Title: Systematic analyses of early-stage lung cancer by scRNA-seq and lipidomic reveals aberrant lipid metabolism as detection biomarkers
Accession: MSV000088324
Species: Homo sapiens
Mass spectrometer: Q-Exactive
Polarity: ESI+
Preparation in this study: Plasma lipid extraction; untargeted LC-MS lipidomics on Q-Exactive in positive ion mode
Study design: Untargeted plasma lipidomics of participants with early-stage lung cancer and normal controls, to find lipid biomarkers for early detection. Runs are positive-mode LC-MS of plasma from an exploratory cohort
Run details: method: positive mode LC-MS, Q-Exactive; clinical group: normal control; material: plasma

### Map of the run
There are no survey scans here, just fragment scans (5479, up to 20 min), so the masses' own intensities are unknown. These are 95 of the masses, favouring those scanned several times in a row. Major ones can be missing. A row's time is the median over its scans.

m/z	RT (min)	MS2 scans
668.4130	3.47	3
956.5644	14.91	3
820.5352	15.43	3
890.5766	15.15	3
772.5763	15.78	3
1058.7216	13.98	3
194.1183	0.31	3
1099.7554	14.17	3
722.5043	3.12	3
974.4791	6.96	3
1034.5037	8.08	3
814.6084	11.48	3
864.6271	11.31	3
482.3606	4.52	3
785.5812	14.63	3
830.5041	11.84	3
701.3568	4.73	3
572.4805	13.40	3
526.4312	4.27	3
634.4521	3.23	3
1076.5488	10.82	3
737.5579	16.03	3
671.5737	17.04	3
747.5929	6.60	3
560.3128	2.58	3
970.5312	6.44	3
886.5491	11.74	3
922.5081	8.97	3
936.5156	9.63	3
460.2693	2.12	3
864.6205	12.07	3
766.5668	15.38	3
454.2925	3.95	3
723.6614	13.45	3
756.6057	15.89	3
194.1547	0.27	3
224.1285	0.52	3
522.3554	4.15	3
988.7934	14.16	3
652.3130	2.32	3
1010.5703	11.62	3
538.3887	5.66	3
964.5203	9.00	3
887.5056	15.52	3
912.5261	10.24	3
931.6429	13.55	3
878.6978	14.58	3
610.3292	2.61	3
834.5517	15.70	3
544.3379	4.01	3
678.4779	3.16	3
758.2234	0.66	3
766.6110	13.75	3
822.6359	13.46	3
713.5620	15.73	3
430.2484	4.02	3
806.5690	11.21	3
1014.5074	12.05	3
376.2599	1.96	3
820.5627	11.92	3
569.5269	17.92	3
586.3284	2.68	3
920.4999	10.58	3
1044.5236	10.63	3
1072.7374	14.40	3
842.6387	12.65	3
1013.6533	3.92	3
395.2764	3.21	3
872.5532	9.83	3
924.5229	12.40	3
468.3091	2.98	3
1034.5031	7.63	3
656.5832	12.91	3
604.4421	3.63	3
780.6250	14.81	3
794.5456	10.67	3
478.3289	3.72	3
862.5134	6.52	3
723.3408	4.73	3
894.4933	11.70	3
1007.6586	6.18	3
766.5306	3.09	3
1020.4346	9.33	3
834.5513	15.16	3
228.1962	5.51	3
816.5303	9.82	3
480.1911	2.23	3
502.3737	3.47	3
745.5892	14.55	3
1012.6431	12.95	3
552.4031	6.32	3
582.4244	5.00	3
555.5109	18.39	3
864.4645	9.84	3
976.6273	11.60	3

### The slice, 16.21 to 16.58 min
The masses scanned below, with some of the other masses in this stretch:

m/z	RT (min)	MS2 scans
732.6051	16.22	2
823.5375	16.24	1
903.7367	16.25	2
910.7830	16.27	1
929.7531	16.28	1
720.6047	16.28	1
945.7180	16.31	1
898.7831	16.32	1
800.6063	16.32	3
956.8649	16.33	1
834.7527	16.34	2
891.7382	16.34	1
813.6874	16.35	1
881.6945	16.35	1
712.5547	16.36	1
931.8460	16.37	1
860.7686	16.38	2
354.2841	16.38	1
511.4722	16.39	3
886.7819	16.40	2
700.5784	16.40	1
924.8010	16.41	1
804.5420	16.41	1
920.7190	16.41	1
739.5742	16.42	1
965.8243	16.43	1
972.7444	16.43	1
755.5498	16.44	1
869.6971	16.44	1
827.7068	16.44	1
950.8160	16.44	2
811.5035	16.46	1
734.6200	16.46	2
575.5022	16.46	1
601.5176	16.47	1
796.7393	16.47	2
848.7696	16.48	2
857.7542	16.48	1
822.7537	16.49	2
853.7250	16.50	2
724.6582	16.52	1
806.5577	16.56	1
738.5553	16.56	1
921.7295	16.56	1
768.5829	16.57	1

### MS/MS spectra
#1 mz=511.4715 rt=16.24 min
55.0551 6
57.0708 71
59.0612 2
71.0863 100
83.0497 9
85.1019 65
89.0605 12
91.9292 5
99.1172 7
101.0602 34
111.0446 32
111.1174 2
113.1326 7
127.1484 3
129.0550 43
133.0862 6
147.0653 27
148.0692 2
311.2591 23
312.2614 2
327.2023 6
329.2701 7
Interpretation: Ion formula C32H63O4+; adduct and structure open. (p = 0.98) Likely class: Fatty Acyls.

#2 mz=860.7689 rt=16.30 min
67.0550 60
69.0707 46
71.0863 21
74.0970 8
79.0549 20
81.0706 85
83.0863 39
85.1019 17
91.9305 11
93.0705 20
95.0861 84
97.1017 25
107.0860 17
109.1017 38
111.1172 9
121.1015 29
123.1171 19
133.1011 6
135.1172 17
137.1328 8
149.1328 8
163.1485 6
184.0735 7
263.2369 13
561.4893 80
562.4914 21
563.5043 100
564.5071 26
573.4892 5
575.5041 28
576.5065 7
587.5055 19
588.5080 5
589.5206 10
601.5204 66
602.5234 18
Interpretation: Lipid: TG 51:3 (C54H98O6, [M+NH4]+).

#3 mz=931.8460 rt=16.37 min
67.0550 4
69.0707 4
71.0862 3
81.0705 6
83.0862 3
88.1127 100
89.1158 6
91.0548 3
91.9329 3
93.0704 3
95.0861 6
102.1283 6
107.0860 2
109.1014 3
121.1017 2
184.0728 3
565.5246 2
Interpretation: Small ions: 102.1283 C6H16N+, 95.0861 C7H11+, 88.1127 C5H14N+, 81.0705 C6H9+. No formula scored well. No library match.

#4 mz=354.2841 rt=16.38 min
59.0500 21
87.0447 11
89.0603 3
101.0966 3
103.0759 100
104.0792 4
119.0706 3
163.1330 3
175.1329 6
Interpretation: Likely formula C17H36O6 ([M+NH4]+, ion C17H40NO6+). (p = 0.95). Likely class: Organooxygen compounds.
Chance of each structure for C17H36O6 [M+NH4]+: CCCCOCCOCCOCOCCOCCOCCCC, p=0.42 | other, p=0.58

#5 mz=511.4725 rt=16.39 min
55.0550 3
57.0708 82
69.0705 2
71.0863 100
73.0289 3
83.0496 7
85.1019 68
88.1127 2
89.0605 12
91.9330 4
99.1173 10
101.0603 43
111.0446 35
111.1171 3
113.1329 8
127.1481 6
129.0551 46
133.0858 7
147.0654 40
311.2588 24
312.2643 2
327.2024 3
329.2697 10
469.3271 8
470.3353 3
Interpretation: Ion formula C32H63O4+; adduct and structure open. (p = 0.99)

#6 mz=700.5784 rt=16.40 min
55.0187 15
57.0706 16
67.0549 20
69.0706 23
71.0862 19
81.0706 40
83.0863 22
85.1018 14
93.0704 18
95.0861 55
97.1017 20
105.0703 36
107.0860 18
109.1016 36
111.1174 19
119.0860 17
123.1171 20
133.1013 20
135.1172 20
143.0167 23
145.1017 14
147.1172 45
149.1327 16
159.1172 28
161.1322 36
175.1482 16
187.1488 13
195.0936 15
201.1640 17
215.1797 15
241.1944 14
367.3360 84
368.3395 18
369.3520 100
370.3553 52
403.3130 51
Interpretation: Small ions: 147.1172 C11H15+, 109.1016 C8H13+, 105.0703 C8H9+, 95.0861 C7H11+, 81.0706 C6H9+. No formula scored well. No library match.

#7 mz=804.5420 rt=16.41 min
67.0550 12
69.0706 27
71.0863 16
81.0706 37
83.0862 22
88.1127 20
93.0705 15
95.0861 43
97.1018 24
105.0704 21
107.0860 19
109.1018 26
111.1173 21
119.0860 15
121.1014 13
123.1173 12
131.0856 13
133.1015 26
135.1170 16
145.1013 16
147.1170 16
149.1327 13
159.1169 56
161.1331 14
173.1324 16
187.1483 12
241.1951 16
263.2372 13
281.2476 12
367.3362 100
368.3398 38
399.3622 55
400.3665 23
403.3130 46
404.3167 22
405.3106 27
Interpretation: Small ions: 133.1015 C10H13+, 109.1018 C8H13+, 95.0861 C7H11+, 81.0706 C6H9+, 69.0706 C5H9+. No formula scored well. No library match.

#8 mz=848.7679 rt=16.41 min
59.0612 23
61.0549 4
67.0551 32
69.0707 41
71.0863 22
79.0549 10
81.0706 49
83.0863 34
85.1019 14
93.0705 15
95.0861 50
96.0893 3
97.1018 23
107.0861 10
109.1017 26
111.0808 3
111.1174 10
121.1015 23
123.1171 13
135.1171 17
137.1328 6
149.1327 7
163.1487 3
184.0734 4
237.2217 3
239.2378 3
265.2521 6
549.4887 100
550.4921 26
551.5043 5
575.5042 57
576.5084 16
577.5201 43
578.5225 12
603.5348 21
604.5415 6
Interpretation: Lipid: TG 50:2 (C53H98O6, [M+NH4]+).

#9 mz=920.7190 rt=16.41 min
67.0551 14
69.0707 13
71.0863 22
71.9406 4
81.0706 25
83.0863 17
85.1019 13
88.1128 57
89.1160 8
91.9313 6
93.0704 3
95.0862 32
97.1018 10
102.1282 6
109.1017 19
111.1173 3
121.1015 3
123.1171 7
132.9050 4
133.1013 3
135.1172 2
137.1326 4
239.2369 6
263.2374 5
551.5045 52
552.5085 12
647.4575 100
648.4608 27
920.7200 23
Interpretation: Small ions: 109.1017 C8H13+, 95.0862 C7H11+, 88.1128 C5H14N+, 81.0706 C6H9+, 71.0863 C5H11+. No formula scored well. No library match.

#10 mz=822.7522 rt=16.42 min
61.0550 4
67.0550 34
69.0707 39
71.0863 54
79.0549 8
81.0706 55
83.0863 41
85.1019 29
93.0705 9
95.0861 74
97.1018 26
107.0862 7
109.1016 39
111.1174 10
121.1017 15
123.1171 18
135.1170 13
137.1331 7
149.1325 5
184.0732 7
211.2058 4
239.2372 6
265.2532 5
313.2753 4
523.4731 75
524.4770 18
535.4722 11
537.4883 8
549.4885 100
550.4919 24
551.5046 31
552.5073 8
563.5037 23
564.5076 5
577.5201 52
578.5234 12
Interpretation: Lipid: TG 48:1 (C51H96O6, [M+NH4]+).

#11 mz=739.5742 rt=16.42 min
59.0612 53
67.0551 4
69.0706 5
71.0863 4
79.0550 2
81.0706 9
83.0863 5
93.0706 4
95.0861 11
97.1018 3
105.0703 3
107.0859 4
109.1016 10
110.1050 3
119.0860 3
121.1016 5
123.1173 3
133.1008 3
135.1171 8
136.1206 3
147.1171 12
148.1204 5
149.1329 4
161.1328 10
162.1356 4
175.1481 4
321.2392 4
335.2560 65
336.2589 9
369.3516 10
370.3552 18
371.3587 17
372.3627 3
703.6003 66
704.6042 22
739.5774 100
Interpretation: Neutral losses: HCl to 703.6003. Small ions: 161.1328 C12H17+, 147.1171 C11H15+, 109.1016 C8H13+, 95.0861 C7H11+, 59.0612 C2H7N2+. No formula scored well. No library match.

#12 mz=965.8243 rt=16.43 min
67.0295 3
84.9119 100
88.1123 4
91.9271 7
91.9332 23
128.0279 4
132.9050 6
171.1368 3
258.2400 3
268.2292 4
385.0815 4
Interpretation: Ion formula probably C61H109N2O6+. This ion alone may not settle the call. Some main peaks are unassigned, so the spectrum may be mixed.

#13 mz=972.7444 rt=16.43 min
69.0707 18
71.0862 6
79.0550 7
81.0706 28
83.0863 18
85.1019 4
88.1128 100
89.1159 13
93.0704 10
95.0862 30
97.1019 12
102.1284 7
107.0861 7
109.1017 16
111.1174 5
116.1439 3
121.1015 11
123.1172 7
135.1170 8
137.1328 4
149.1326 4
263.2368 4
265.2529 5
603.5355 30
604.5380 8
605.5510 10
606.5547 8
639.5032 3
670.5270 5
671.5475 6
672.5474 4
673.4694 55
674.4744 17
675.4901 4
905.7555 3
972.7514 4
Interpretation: Small ions: 95.0862 C7H11+, 88.1128 C5H14N+, 83.0863 C6H11+, 81.0706 C6H9+, 69.0707 C5H9+. No formula scored well. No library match.

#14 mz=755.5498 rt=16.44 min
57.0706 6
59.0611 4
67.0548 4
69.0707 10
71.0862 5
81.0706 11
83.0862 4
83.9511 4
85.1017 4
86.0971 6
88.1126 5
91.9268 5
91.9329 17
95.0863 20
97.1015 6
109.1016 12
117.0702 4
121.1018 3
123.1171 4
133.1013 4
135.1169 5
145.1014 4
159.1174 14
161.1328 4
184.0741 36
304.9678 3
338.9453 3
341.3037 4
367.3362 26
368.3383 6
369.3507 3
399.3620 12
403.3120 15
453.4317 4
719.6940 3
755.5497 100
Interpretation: Small ions: 159.1174 C12H15+, 109.1016 C8H13+, 95.0863 C7H11+, 81.0706 C6H9+, 69.0707 C5H9+. No formula scored well. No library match.

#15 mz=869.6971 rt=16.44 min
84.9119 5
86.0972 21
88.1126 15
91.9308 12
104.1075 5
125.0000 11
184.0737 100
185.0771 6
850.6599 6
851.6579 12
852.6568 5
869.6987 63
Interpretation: Elutes with scan 8, and the two masses fit one molecule, C53H98O6, as [M+NH4]+ there and [M+K]+ here. Without that clue: Small ions: 104.1075 C5H14NO+, 88.1126 C5H14N+, 86.0972 C5H12N+. No formula scored well. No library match.

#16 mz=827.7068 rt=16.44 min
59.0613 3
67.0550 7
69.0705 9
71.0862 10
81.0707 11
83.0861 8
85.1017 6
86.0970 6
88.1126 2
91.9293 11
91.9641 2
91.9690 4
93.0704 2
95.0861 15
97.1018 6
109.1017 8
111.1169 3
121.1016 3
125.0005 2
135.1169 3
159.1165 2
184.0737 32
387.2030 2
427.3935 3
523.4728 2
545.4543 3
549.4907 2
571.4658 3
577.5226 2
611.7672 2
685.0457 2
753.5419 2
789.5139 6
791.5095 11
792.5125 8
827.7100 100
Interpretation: Appears at about the same time as scan 10, and the two masses fit one molecule, C51H96O6, as [M+NH4]+ there and [M+Na]+ here. Without that clue: Small ions: 109.1017 C8H13+, 95.0861 C7H11+, 81.0707 C6H9+, 71.0862 C5H11+, 69.0705 C5H9+. No formula scored well. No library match.

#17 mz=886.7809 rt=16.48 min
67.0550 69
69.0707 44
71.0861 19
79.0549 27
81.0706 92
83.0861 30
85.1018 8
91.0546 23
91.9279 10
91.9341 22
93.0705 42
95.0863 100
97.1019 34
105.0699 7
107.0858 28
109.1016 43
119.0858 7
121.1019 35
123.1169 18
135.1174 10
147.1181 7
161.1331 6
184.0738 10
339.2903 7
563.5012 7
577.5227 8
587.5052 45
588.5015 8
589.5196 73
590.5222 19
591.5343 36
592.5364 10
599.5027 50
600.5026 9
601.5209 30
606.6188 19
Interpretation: [M+NH4]+ of TG 53:4, C56H100O6 (rule-based lipid annotation). Sum composition; the individual chains are not resolved.

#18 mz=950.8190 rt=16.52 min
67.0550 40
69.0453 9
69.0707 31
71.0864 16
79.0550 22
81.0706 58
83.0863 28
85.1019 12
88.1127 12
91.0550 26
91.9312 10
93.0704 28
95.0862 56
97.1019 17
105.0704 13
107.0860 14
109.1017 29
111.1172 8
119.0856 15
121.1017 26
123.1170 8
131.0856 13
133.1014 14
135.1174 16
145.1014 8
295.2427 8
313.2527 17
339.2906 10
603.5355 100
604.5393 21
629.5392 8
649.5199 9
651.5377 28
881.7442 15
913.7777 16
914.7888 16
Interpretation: Ion formula C61H108NO6+; adduct and structure open. (p = 1.00)

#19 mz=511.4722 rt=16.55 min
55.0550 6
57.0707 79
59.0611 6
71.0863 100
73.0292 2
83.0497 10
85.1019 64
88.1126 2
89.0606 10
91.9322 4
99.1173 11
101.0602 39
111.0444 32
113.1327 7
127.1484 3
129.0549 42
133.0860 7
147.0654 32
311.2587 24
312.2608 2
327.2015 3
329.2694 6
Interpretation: Ion formula C32H63O4+; adduct and structure open. (p = 0.99) Likely class: Fatty Acyls.

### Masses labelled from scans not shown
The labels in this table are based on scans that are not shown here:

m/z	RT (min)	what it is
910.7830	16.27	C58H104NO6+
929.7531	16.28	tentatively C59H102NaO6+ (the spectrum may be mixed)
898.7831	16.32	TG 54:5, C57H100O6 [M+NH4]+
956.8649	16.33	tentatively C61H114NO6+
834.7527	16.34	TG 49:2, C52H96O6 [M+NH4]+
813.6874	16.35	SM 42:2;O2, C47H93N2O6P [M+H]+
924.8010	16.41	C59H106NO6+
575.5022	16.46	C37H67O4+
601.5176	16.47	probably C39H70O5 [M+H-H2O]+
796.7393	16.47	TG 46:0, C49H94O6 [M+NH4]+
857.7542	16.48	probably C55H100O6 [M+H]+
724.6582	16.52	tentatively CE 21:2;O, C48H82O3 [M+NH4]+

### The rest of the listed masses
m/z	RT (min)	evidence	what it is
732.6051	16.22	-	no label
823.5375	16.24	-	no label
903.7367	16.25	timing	probably [M+Na]+ of the molecule that gives 898.7831 (TG 54:5)
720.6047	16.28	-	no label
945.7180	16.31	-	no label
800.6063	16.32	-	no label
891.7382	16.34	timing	probably [M+Na]+ of the molecule that gives 886.7819 (TG 53:4)
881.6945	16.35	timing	probably [M+K]+ of the molecule that gives 860.7686 (TG 51:3)
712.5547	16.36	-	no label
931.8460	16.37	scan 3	no label
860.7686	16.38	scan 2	TG 51:3, C54H98O6 [M+NH4]+
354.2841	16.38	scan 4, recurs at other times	probably C17H36O6 [M+NH4]+ (perhaps background, or a peak's tail)
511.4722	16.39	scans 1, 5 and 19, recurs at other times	C32H63O4+ (perhaps background, or a peak's tail)
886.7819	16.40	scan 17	TG 53:4, C56H100O6 [M+NH4]+
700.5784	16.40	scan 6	no label
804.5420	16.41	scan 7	no label
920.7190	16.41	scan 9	no label
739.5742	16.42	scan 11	no label
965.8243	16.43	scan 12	tentatively C61H109N2O6+ (the spectrum may be mixed)
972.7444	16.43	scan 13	no label
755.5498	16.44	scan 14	no label
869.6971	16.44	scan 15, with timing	probably [M+K]+ of the molecule that gives 848.7696 (TG 50:2)
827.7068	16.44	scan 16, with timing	probably [M+Na]+ of the molecule that gives 822.7537 (TG 48:1)
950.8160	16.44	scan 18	C61H108NO6+
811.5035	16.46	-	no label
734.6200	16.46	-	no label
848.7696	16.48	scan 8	TG 50:2, C53H98O6 [M+NH4]+
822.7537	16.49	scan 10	TG 48:1, C51H96O6 [M+NH4]+
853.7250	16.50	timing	probably [M+Na]+ of the molecule that gives 848.7696 (TG 50:2)
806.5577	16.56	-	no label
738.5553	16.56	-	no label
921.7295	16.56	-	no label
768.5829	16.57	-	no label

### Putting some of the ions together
- At 16.32 min, 2 masses probably come from one molecule, TG 54:5 (C57H100O6): 898.7831 [M+NH4]+ and 903.7367 [M+Na]+.
- At 16.38 min, 2 masses probably come from one molecule, TG 51:3 (C54H98O6): 860.7686 [M+NH4]+ and 881.6945 [M+K]+.
- At 16.40 min, 2 masses probably come from one molecule, TG 53:4 (C56H100O6): 886.7819 [M+NH4]+ and 891.7382 [M+Na]+.
- At 16.48 min, 3 masses probably come from one molecule, TG 50:2 (C53H98O6): 848.7696 [M+NH4]+, 853.7250 [M+Na]+ and 869.6971 [M+K]+.
- At 16.49 min, 2 masses probably come from one molecule, TG 48:1 (C51H96O6): 822.7537 [M+NH4]+ and 827.7068 [M+Na]+.